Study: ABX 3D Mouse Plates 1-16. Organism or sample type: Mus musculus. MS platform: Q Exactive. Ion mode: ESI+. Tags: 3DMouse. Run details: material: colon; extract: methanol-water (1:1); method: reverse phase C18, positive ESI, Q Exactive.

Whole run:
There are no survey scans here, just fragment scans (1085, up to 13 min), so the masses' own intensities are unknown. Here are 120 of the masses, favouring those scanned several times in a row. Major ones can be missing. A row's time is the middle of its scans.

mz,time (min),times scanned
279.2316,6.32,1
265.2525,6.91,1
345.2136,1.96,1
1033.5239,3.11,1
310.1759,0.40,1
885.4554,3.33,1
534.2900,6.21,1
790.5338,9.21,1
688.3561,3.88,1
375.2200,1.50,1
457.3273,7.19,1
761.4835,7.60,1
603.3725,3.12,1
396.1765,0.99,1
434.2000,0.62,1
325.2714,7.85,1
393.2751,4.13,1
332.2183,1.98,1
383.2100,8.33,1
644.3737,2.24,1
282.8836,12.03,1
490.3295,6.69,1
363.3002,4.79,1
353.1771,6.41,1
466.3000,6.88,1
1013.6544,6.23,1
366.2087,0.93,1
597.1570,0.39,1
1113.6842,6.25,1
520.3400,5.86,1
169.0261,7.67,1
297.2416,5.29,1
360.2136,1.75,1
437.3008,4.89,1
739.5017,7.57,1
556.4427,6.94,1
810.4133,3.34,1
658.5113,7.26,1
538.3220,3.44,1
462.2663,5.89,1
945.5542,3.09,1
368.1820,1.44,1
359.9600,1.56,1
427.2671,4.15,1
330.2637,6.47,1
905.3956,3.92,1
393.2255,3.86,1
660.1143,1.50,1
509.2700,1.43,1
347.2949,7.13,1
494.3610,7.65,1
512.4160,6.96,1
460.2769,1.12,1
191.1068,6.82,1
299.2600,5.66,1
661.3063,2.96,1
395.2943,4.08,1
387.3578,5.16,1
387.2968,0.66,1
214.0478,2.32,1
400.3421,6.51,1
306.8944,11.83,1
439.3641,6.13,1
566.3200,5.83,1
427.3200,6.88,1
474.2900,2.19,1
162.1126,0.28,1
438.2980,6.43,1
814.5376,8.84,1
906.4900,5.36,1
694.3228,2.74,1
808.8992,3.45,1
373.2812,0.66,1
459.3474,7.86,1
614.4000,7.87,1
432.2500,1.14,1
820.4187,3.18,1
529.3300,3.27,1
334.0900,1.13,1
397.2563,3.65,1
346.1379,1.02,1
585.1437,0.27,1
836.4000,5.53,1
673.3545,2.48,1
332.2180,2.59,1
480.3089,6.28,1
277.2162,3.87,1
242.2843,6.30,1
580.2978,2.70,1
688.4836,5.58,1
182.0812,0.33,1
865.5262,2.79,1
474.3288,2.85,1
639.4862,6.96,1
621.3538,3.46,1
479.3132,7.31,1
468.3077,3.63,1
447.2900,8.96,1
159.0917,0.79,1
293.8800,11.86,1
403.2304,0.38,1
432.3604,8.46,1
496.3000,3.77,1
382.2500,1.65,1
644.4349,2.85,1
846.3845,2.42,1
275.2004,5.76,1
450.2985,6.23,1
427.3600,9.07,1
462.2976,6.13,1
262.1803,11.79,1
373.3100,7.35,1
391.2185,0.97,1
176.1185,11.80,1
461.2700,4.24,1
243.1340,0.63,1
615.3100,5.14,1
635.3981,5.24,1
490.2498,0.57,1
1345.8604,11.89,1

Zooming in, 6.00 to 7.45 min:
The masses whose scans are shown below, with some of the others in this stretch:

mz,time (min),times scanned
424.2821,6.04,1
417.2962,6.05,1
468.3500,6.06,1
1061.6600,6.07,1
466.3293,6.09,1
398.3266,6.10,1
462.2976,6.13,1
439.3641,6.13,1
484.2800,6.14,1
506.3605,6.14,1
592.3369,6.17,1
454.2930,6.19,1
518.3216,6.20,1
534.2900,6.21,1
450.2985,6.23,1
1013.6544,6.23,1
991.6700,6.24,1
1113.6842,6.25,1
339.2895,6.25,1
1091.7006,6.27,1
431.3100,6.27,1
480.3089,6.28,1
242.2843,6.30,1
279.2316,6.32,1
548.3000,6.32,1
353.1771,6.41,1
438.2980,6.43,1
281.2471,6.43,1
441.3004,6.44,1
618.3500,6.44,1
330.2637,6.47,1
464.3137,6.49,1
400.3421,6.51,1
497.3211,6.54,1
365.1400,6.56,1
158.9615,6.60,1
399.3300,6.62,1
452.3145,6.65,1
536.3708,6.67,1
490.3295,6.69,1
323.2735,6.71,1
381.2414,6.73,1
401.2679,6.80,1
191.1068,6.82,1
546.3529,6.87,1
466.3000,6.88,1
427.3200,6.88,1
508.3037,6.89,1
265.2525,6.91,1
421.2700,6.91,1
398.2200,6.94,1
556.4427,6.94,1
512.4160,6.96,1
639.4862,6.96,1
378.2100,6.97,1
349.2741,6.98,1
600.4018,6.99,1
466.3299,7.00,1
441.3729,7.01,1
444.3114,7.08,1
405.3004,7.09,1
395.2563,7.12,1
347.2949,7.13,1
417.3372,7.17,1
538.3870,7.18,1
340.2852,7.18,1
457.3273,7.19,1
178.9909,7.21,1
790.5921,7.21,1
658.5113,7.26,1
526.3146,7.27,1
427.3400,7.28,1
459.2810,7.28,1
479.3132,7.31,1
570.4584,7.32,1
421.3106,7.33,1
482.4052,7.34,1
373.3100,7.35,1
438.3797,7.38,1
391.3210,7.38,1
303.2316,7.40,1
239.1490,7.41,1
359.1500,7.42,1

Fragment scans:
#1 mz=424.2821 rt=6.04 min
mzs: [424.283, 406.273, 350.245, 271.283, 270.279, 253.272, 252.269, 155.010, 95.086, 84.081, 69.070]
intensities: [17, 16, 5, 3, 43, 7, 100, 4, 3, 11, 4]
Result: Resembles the [M+H]+ spectrum of LPE O-16:1 (m/z 438.2979); the precursor differs by -CH2. (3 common, 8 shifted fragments) Ion C20H43NO6P+, neutral C20H42NO6P. Most simply one CH2 fewer (demethylated form or lower homolog), position undetermined.
Annotated peaks: 424.283 C20H43NO6P+ precursor; 406.273 C20H41NO5P+ (H2O lost); 350.245 C17H37NO4P+ (C3H6O2 lost); 270.279 C17H36NO+ (C3H7O5P lost); 252.269 C17H34N+ (C3H9O6P lost); 155.010 C3H8O5P+; 95.086 C7H11+; 84.081 C5H10N+; 69.070 C5H9+

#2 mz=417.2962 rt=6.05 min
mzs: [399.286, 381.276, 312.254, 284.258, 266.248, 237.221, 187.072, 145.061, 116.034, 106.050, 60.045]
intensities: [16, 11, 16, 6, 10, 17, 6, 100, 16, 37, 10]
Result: Likely formula C21H40N2O6 ([M+H]+, ion C21H41N2O6+).
Annotated peaks: 399.286 C21H39N2O5+ (H2O lost); 381.276 C21H37N2O4+ (2 H2O lost); 312.254 C18H34NO3+ (C3H7NO3 lost); 284.258 C17H34NO2+ (C4H7NO4 lost); 266.248 C17H32NO+ (C4H9NO5 lost); 237.221 C16H29O+ (C5H12N2O5 lost); 187.072 C7H11N2O4+; 145.061 C5H9N2O3+; 116.034 C4H6NO3+; 106.050 C3H8NO3+; 60.045 C2H6NO+
Candidates for C21H40N2O6 [M+H]+, with the chance of each: CCCCCCCCCCCCCC(O)CC(=O)NCC(=O)NC(CO)C(=O)O (in silico): 15%; CC(C)CCCCCCCCCCC(O)CC(=O)NCC(=O)NC(CO)C(=O)O (in silico): 6%; something else: 79%

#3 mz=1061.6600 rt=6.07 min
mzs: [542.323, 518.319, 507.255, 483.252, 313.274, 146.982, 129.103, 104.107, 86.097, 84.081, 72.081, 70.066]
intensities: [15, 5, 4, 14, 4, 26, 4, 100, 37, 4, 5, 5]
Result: Ion formula C52H100N2NaO14P2+; adduct and structure open.
Annotated peaks: 146.982 C2H5NaO4P+; 129.103 C6H13N2O+; 104.107 C5H14NO+; 86.097 C5H12N+; 72.081 C4H10N+; 70.066 C4H8N+

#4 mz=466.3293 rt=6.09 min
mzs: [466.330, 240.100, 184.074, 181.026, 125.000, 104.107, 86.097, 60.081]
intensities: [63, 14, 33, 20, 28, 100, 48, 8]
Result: Lipid LPC O-15:1 (C23H48NO6P, [M+H]+); chains and positions are not fixed.
Annotated peaks: 466.330 C23H49NO6P+ precursor; 240.100 C8H19NO5P+; 184.074 C5H15NO4P+; 181.026 C5H10O5P+; 125.000 C2H6O4P+; 104.107 C5H14NO+; 86.097 C5H12N+; 60.081 C3H10N+

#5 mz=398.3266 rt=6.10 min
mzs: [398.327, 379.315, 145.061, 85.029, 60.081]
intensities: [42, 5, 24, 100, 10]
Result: [M+H]+ of CAR 16:1, C23H43NO4 (rule-based lipid annotation).
Annotated peaks: 398.327 C23H44NO4+ precursor; 85.029 C4H5O2+; 60.081 C3H10N+

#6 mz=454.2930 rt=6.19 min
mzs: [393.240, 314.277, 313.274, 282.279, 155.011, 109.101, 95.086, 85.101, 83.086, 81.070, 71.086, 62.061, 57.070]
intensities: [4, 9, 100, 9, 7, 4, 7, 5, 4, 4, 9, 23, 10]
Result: Lipid: LPE 16:0 (C21H44NO7P, [M+H]+). Branching and the place of the chain on the backbone are not determined.
Annotated peaks: 313.274 C19H37O3+ (C2H8NO4P lost); 282.279 C18H36NO+ (C3H9O6P lost); 155.011 C3H8O5P+; 109.101 C8H13+; 95.086 C7H11+; 85.101 C6H13+; 71.086 C5H11+; 62.061 C2H8NO+; 57.070 C4H9+

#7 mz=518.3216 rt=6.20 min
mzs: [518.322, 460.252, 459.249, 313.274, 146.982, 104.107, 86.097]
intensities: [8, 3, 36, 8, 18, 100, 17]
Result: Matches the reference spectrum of LPC 16:0: C24H50NO7P, ion [M+Na]+. The spectrum gives chain length, not branching or attachment site.
Annotated peaks: 518.322 C24H50NNaO7P+ precursor; 459.249 C21H41NaO7P+ (C3H9N lost); 313.274 C19H37O3+; 146.982 C2H5NaO4P+; 104.107 C5H14NO+; 86.097 C5H12N+

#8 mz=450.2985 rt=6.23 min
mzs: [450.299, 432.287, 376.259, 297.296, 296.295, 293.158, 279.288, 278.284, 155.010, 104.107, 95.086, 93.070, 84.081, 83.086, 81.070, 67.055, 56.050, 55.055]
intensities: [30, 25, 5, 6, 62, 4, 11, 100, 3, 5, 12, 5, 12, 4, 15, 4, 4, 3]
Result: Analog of LPE O-18:2; mass difference -14.0157, -CH2. 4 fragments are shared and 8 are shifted. Formula C22H44NO6P, [M+H]+. Reads as one CH2 fewer (demethylated form or lower homolog). Treat the relationship as a lead only.
Annotated peaks: 450.299 C22H45NO6P+ precursor; 432.287 C22H43NO5P+ (H2O lost); 296.295 C19H38NO+ (C3H7O5P lost); 278.284 C19H36N+ (C3H9O6P lost); 155.010 C3H8O5P+; 95.086 C7H11+; 93.070 C7H9+; 84.081 C5H10N+; 83.086 C6H11+; 81.070 C6H9+; 67.055 C5H7+; 56.050 C3H6N+

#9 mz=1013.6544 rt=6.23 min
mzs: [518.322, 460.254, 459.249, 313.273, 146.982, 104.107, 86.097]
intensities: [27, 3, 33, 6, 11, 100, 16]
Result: Elutes with scan 7, and together they fit one molecule, C24H50NO7P, as [M+Na]+ there and [2M+Na]+ here. So this ion is probably C48H100N2NaO14P2+.
Annotated peaks: 313.273 C19H37O3+; 146.982 C2H5NaO4P+; 104.107 C5H14NO+; 86.097 C5H12N+

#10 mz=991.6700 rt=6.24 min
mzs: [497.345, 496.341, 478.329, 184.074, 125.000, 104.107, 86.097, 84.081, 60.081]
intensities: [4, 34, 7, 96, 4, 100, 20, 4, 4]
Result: Appears at about the same time as scan 7, and the two masses fit one molecule, C24H50NO7P, as [M+Na]+ there and [2M+H]+ here. That would make the ion C48H101N2O14P2+.
Annotated peaks: 478.329 C24H49NO6P+; 184.074 C5H15NO4P+; 125.000 C2H6O4P+; 104.107 C5H14NO+; 86.097 C5H12N+; 60.081 C3H10N+

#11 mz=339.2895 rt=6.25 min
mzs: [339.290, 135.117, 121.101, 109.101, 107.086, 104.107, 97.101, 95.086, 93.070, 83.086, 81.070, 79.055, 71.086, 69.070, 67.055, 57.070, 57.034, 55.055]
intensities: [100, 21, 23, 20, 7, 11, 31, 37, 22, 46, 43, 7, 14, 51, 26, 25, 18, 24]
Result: Ion formula C21H39O3+; adduct and structure open.
Annotated peaks: 339.290 C21H39O3+ precursor; 135.117 C10H15+; 121.101 C9H13+; 109.101 C8H13+; 107.086 C8H11+; 97.101 C7H13+; 95.086 C7H11+; 93.070 C7H9+; 83.086 C6H11+; 81.070 C6H9+; 79.055 C6H7+; 71.086 C5H11+; 69.070 C5H9+; 67.055 C5H7+; 57.070 C4H9+; 57.034 C3H5O+; 55.055 C4H7+

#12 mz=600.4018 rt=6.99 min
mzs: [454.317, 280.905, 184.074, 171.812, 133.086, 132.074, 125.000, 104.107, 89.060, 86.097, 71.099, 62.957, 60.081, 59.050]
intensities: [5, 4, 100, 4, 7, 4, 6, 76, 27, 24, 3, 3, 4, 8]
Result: Lipid: LPC 24:4 (C32H58NO7P, [M+H]+). The chain is known only by its carbons and double bonds.
Annotated peaks: 184.074 C5H15NO4P+; 125.000 C2H6O4P+; 104.107 C5H14NO+; 86.097 C5H12N+; 59.050 C3H7O+

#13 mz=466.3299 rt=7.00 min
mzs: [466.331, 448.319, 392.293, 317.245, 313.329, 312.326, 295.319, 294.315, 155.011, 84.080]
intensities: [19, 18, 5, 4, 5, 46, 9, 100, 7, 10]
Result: Likely formula C23H48NO6P ([M+H]+, ion C23H49NO6P+).
Annotated peaks: 466.331 C23H49NO6P+ precursor; 448.319 C23H47NO5P+ (H2O lost); 392.293 C20H43NO4P+ (C3H6O2 lost); 312.326 C20H42NO+ (C3H7O5P lost); 294.315 C20H40N+ (C3H9O6P lost); 155.011 C3H8O5P+

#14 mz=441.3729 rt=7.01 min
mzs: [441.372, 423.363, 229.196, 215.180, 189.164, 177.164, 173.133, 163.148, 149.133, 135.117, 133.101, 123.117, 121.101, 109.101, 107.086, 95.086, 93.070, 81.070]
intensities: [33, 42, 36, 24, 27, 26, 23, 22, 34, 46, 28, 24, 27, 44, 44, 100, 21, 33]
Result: Likely formula C30H48O2 ([M+H]+, ion C30H49O2+).
Annotated peaks: 441.372 C30H49O2+ precursor; 423.363 C30H47O+ (H2O lost); 229.196 C17H25+; 215.180 C16H23+; 189.164 C14H21+; 177.164 C13H21+; 173.133 C13H17+; 163.148 C12H19+; 149.133 C11H17+; 135.117 C10H15+; 133.101 C10H13+; 123.117 C9H15+; 121.101 C9H13+; 109.101 C8H13+; 107.086 C8H11+; 95.086 C7H11+; 93.070 C7H9+; 81.070 C6H9+
Candidates, with the chance of each: Soyaspongenol C, CC1(C)C=CC2(C)CCC3(C)C(=CCC4C5(C)CCC(O)C(C)(CO)C5CCC43C)C2C1 as [M+H]+: 29%; soyasapogenol B, CC1(C)CC(O)C2(C)CCC3(C)C(=CCC4C5(C)CCC(O)C(C)(CO)C5CCC43C)C2C1 as [M+H-H2O]+: 8%; CC1C(=O)CCC2C1(C)CCC1C2(C)CCC2(C)C3CC(C)(CO)CCC3(CO)CCC12C as [M+H-H2O]+: 3%; something else: 60%

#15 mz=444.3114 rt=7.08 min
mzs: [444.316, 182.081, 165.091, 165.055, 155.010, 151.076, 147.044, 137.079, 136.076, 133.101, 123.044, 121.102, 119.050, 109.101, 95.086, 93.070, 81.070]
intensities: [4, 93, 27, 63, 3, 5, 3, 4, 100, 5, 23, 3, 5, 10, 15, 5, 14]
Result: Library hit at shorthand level: FA 18:2 amide of tyrosine | C27H41NO4 | [M+H]+.
Annotated peaks: 444.316 C27H42NO4+ precursor; 182.081 C9H12NO3+; 165.091 C10H13O2+; 165.055 C9H9O3+; 147.044 C9H7O2+; 136.076 C8H10NO+; 123.044 C7H7O2+; 121.102 C9H13+; 119.050 C8H7O+; 109.101 C8H13+; 95.086 C7H11+; 81.070 C6H9+

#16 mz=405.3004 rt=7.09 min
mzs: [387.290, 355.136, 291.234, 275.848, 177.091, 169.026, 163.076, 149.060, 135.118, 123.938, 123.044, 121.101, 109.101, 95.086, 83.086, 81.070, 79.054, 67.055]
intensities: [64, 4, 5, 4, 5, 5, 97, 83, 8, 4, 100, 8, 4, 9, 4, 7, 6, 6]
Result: Ion formula C25H41O4+; adduct and structure open.
Annotated peaks: 387.290 C25H39O3+ (H2O lost); 177.091 C11H13O2+; 163.076 C10H11O2+; 149.060 C9H9O2+; 135.118 C10H15+; 123.044 C7H7O2+; 121.101 C9H13+; 109.101 C8H13+; 95.086 C7H11+; 83.086 C6H11+; 81.070 C6H9+; 79.054 C6H7+; 67.055 C5H7+

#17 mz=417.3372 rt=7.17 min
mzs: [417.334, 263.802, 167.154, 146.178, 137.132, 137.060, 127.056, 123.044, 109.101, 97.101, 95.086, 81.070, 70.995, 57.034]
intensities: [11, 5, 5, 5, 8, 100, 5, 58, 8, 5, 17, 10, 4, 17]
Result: Ion formula C27H45O3+; adduct and structure open.
Annotated peaks: 417.334 C27H45O3+ precursor; 137.132 C10H17+; 137.060 C8H9O2+; 123.044 C7H7O2+; 109.101 C8H13+; 97.101 C7H13+; 95.086 C7H11+; 81.070 C6H9+; 57.034 C3H5O+

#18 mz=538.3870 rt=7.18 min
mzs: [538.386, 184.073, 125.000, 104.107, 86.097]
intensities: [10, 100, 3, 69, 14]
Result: lysophosphatidylcholine; LPC 19:0; C27H56NO7P; [M+H]+. Branching and the place of the chain on the backbone are not determined.
Annotated peaks: 538.386 C27H57NO7P+ precursor; 184.073 C5H15NO4P+; 104.107 C5H14NO+; 86.097 C5H12N+

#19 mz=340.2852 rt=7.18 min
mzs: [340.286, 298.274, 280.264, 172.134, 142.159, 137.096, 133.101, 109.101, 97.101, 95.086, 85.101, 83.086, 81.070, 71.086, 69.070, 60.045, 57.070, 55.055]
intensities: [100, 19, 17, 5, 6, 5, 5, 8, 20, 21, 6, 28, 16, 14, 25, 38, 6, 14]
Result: Ion formula C20H38NO3+; adduct and structure open.
Annotated peaks: 340.286 C20H38NO3+ precursor; 298.274 C18H36NO2+ (C2H2O lost); 280.264 C18H34NO+ (C2H4O2 lost); 172.134 C9H18NO2+ (C11H20O lost); 142.159 C9H20N+ (C11H18O3 lost); 137.096 C9H13O+; 133.101 C10H13+; 109.101 C8H13+; 97.101 C7H13+; 95.086 C7H11+; 85.101 C6H13+; 83.086 C6H11+; 81.070 C6H9+; 71.086 C5H11+; 69.070 C5H9+; 60.045 C2H6NO+; 57.070 C4H9+; 55.055 C4H7+

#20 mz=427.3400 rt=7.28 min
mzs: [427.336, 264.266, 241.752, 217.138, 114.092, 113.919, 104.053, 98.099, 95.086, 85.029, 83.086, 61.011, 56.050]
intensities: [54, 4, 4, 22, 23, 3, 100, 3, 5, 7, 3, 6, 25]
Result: Fragments with one fitting formula: 114.092 C6H12NO+, 95.086 C7H11+, 85.029 C4H5O2+, 56.050 C3H6N+. Formula: undetermined. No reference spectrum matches.

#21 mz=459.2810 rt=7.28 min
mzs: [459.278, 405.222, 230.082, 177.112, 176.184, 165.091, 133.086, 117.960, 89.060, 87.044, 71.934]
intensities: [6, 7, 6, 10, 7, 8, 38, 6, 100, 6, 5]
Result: Tentatively decaethylene glycol, OCCOCCOCCOCCOCCOCCOCCOCCOCCOCCO (C20H42O11, [M+H]+).
Annotated peaks: 459.278 C20H43O11+ precursor; 177.112 C8H17O4+; 165.091 C10H13O2+; 133.086 C6H13O3+; 89.060 C4H9O2+; 87.044 C4H7O2+
Candidates for C20H42O11 [M+H]+, with the chance of each: decaethylene glycol, OCCOCCOCCOCCOCCOCCOCCOCCOCCOCCO: 55%; something else: 45%

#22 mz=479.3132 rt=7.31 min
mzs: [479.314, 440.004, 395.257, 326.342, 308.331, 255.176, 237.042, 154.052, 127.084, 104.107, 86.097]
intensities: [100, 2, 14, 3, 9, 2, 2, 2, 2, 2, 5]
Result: Fragments with one fitting formula: 104.107 C5H14NO+, 86.097 C5H12N+. Commonly read as 104.107 (choline), 86.097 (leucine or isoleucine immonium), though other structures fit. Formula: undetermined. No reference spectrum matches.

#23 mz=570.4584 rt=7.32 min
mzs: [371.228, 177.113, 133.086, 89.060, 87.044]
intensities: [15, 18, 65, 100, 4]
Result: Likely formula C29H60O9 ([M+NH4]+, ion C29H64NO9+).
Annotated peaks: 371.228 C16H35O9+ (C13H29N lost); 177.113 C8H17O4+; 133.086 C6H13O3+; 89.060 C4H9O2+; 87.044 C4H7O2+
Candidates for C29H60O9 [M+NH4]+, with the chance of each: CCCCCCCCCCCC(C)OCCOCCOCCOCCOCCOCCOCCOCCO: 26%; CCCCCCCCCCCCCOCCOCCOCCOCCOCCOCCOCCOCCO: 14%; CCCCCCCCCCC(CC)OCCOCCOCCOCCOCCOCCOCCOCCO (in silico): 4%; CCCCCCC(CCCCCC)OCCOCCOCCOCCOCCOCCOCCOCCO (in silico): 3%; something else: 53%

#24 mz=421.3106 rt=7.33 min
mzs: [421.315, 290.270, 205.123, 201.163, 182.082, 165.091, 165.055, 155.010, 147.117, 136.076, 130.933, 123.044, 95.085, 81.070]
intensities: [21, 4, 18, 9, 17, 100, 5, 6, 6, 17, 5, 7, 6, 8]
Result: Best ion formula, uncertain: C29H41O2+. This scan alone may not settle the call.
Annotated peaks: 421.315 C29H41O2+ precursor; 205.123 C13H17O2+; 201.163 C15H21+; 165.091 C10H13O2+; 147.117 C11H15+; 123.044 C7H7O2+; 95.085 C7H11+; 81.070 C6H9+
Candidates, with the chance of each: CC(C)=CCCC(C)=CC=CC(C)=CC=CC1(C)CCc2c(C)c(O)c(C)c(C)c2O1 as [M+H]+: 12%; COc1cc(C)c(OC)c(CC=C(C)CC(O)C=C(C)CCC=C(C)C(O)CC=C(C)C)c1 as [M+H-2H2O]+ (in silico): 3%; something else: 85%

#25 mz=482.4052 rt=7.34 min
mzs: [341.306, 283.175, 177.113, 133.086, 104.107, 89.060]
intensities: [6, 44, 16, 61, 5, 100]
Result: Likely formula C25H52O7 ([M+NH4]+, ion C25H56NO7+).
Annotated peaks: 283.175 C12H27O7+ (C13H29N lost)
Candidates for C25H52O7 [M+NH4]+, with the chance of each: CCCCCCCCCCCCCOCCOCCOCCOCCOCCOCCO: 27%; CCCCCCCCCCCC(C)OCCOCCOCCOCCOCCOCCO (in silico): 8%; something else: 65%

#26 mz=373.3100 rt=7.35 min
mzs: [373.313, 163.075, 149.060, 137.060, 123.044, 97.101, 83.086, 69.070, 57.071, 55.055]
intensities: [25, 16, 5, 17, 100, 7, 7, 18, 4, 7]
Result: Ion formula C25H41O2+; adduct and structure open. This ion alone may not settle the call.
Annotated peaks: 373.313 C25H41O2+ precursor; 163.075 C10H11O2+; 149.060 C9H9O2+; 137.060 C8H9O2+; 123.044 C7H7O2+; 97.101 C7H13+; 83.086 C6H11+; 69.070 C5H9+; 57.071 C4H9+; 55.055 C4H7+

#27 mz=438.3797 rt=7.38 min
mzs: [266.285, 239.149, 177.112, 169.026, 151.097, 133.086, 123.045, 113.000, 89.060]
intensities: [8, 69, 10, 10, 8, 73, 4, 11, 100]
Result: Likely formula C23H48O6 ([M+NH4]+, ion C23H52NO6+).
Annotated peaks: 239.149 C10H23O6+ (C13H29N lost); 151.097 C6H15O4+
Candidates for C23H48O6 [M+NH4]+, with the chance of each: 2-[2-[2-[2-(2-tridecoxyethoxy)ethoxy]ethoxy]ethoxy]ethanol, CCCCCCCCCCCCCOCCOCCOCCOCCOCCO: 13%; CCCCCCCCCCCC(C)OCCOCCOCCOCCOCCO (in silico): 8%; CCCCCCCC(CCCCC)OCCOCCOCCOCCOCCO: 3%; something else: 76%

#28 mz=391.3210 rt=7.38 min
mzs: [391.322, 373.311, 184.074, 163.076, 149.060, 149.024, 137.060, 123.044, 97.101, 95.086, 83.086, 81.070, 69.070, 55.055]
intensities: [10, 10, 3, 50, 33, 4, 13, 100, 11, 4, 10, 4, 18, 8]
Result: Ion formula C25H43O3+; adduct and structure open.
Annotated peaks: 391.322 C25H43O3+ precursor; 373.311 C25H41O2+ (H2O lost); 163.076 C10H11O2+; 149.060 C9H9O2+; 137.060 C8H9O2+; 123.044 C7H7O2+; 97.101 C7H13+; 95.086 C7H11+; 83.086 C6H11+; 69.070 C5H9+; 55.055 C4H7+
Candidates for C25H42O3 [M+H]+, with the chance of each: 1-(3,5-dihydroxyphenyl)nonadecan-2-one, CCCCCCCCCCCCCCCCCC(=O)Cc1cc(O)cc(O)c1: 10%; OCCCCCCCCCCC=CCCCCCCCc1cc(O)cc(O)c1 (in silico): 3%; something else: 87%

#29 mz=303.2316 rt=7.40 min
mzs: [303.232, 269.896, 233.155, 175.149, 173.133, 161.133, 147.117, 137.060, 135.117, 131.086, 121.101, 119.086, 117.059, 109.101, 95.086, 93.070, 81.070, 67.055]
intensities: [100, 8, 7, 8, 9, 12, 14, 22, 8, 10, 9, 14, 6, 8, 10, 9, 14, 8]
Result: Ion formula C20H31O2+; adduct and structure open.
Annotated peaks: 303.232 C20H31O2+ precursor; 175.149 C13H19+ (C7H12O2 lost); 173.133 C13H17+ (C7H14O2 lost); 161.133 C12H17+ (C8H14O2 lost); 147.117 C11H15+ (C9H16O2 lost); 137.060 C8H9O2+ (C12H22 lost); 135.117 C10H15+ (C10H16O2 lost); 131.086 C10H11+ (C10H20O2 lost); 121.101 C9H13+ (C11H18O2 lost); 119.086 C9H11+ (C11H20O2 lost); 109.101 C8H13+ (C12H18O2 lost); 95.086 C7H11+; 93.070 C7H9+; 81.070 C6H9+; 67.055 C5H7+

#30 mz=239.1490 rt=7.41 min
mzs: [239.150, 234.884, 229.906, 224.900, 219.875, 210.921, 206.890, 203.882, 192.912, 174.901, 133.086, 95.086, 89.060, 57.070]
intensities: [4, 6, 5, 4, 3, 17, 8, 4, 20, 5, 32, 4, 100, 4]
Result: Likely pentaethylene glycol, OCCOCCOCCOCCOCCO (C10H22O6, [M+H]+). Likely class: Organooxygen compounds.
Annotated peaks: 239.150 C10H23O6+ precursor; 133.086 C6H13O3+ (piece *CCOCCOCCO); 89.060 C4H9O2+ (piece *CCOCCO)
Candidates for C10H22O6 [M+H]+, with the chance of each: pentaethylene glycol, OCCOCCOCCOCCOCCO: 85%; something else: 15%

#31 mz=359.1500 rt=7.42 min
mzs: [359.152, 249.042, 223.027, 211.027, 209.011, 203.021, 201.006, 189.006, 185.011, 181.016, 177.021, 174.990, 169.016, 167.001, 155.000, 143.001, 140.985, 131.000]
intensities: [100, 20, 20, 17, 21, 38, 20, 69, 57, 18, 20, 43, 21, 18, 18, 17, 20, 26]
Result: Likely metal adduct ion.

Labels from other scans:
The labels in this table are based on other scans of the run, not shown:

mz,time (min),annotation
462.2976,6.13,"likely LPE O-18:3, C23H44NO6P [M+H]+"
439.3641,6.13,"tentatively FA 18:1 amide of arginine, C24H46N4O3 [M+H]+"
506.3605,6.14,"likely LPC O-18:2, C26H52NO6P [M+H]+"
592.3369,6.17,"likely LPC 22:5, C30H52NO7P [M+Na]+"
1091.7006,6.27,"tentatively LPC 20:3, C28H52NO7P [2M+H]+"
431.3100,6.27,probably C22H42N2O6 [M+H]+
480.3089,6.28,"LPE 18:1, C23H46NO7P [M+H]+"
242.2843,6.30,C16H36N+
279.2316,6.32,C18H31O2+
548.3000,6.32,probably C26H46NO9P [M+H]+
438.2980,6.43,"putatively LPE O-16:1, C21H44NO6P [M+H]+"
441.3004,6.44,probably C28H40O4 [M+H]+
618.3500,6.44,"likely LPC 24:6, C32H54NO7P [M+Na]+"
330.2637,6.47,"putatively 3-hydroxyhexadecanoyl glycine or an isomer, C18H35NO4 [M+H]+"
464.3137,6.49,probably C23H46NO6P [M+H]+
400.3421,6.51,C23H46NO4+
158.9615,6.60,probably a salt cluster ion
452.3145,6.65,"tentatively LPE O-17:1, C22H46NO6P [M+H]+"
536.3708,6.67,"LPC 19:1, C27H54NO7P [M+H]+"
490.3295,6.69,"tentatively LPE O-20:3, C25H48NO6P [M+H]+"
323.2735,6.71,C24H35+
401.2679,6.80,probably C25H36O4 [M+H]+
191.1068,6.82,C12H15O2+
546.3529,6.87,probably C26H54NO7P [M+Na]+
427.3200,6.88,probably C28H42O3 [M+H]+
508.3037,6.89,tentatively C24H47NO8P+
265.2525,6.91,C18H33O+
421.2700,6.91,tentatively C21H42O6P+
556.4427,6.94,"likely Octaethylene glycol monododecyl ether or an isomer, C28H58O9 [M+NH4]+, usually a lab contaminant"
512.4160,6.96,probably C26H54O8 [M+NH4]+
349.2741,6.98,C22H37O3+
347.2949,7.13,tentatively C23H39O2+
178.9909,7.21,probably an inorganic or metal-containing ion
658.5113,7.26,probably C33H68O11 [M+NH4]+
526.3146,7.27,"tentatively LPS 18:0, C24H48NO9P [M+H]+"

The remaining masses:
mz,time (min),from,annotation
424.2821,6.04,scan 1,probably C20H42NO6P [M+H]+
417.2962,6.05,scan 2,probably C21H40N2O6 [M+H]+
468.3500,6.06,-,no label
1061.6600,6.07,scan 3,C52H100N2NaO14P2+
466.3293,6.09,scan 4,"LPC O-15:1, C23H48NO6P [M+H]+"
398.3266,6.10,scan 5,"CAR 16:1, C23H43NO4 [M+H]+"
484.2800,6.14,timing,probably [M+Na]+ of the molecule that gives 462.2976 (likely LPE O-18:3)
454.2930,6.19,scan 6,"LPE 16:0, C21H44NO7P [M+H]+"
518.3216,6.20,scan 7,"putatively LPC 16:0, C24H50NO7P [M+Na]+"
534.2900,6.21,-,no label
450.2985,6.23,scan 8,probably C22H44NO6P [M+H]+
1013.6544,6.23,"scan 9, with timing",probably [2M+Na]+ of the molecule that gives 518.3216 (putatively LPC 16:0)
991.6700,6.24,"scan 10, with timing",probably [2M+H]+ of the molecule that gives 518.3216 (putatively LPC 16:0)
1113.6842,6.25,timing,probably [2M+Na]+ of the molecule that gives 1091.7006 (tentatively LPC 20:3)
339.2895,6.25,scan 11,C21H39O3+
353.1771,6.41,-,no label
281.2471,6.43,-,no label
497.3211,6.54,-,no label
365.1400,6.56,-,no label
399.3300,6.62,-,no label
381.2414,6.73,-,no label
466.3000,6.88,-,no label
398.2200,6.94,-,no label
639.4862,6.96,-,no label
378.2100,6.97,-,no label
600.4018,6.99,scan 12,"LPC 24:4, C32H58NO7P [M+H]+"
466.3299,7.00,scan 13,probably C23H48NO6P [M+H]+
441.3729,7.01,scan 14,probably C30H48O2 [M+H]+
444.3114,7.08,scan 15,"putatively FA 18:2 amide of tyrosine, C27H41NO4 [M+H]+"
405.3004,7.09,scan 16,C25H41O4+
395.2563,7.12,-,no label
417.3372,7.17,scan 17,C27H45O3+
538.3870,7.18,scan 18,"LPC 19:0, C27H56NO7P [M+H]+"
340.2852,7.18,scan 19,C20H38NO3+
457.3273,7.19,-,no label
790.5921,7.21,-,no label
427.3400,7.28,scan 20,no label
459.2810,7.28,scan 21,"tentatively decaethylene glycol, C20H42O11 [M+H]+, usually a lab contaminant"
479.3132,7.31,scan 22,no label
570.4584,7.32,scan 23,probably C29H60O9 [M+NH4]+
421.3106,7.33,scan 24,tentatively C29H41O2+
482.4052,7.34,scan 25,probably C25H52O7 [M+NH4]+
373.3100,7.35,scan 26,probably C25H41O2+
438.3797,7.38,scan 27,probably C23H48O6 [M+NH4]+
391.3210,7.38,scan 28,C25H43O3+
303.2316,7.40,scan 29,C20H31O2+
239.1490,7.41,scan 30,"likely pentaethylene glycol, C10H22O6 [M+H]+, usually a lab contaminant"
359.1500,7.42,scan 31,probably a metal adduct ion

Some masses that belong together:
- At 6.13 min, 2 masses probably come from one molecule, likely LPE O-18:3 (C23H44NO6P): 462.2976 [M+H]+ and 484.2800 [M+Na]+.
- At 6.20 min, 3 masses probably come from one molecule, putatively LPC 16:0 (C24H50NO7P): 518.3216 [M+Na]+, 991.6700 [2M+H]+ and 1013.6544 [2M+Na]+.
- At 6.27 min, 2 masses probably come from one molecule, tentatively LPC 20:3 (C28H52NO7P): 1091.7006 [2M+H]+ and 1113.6842 [2M+Na]+.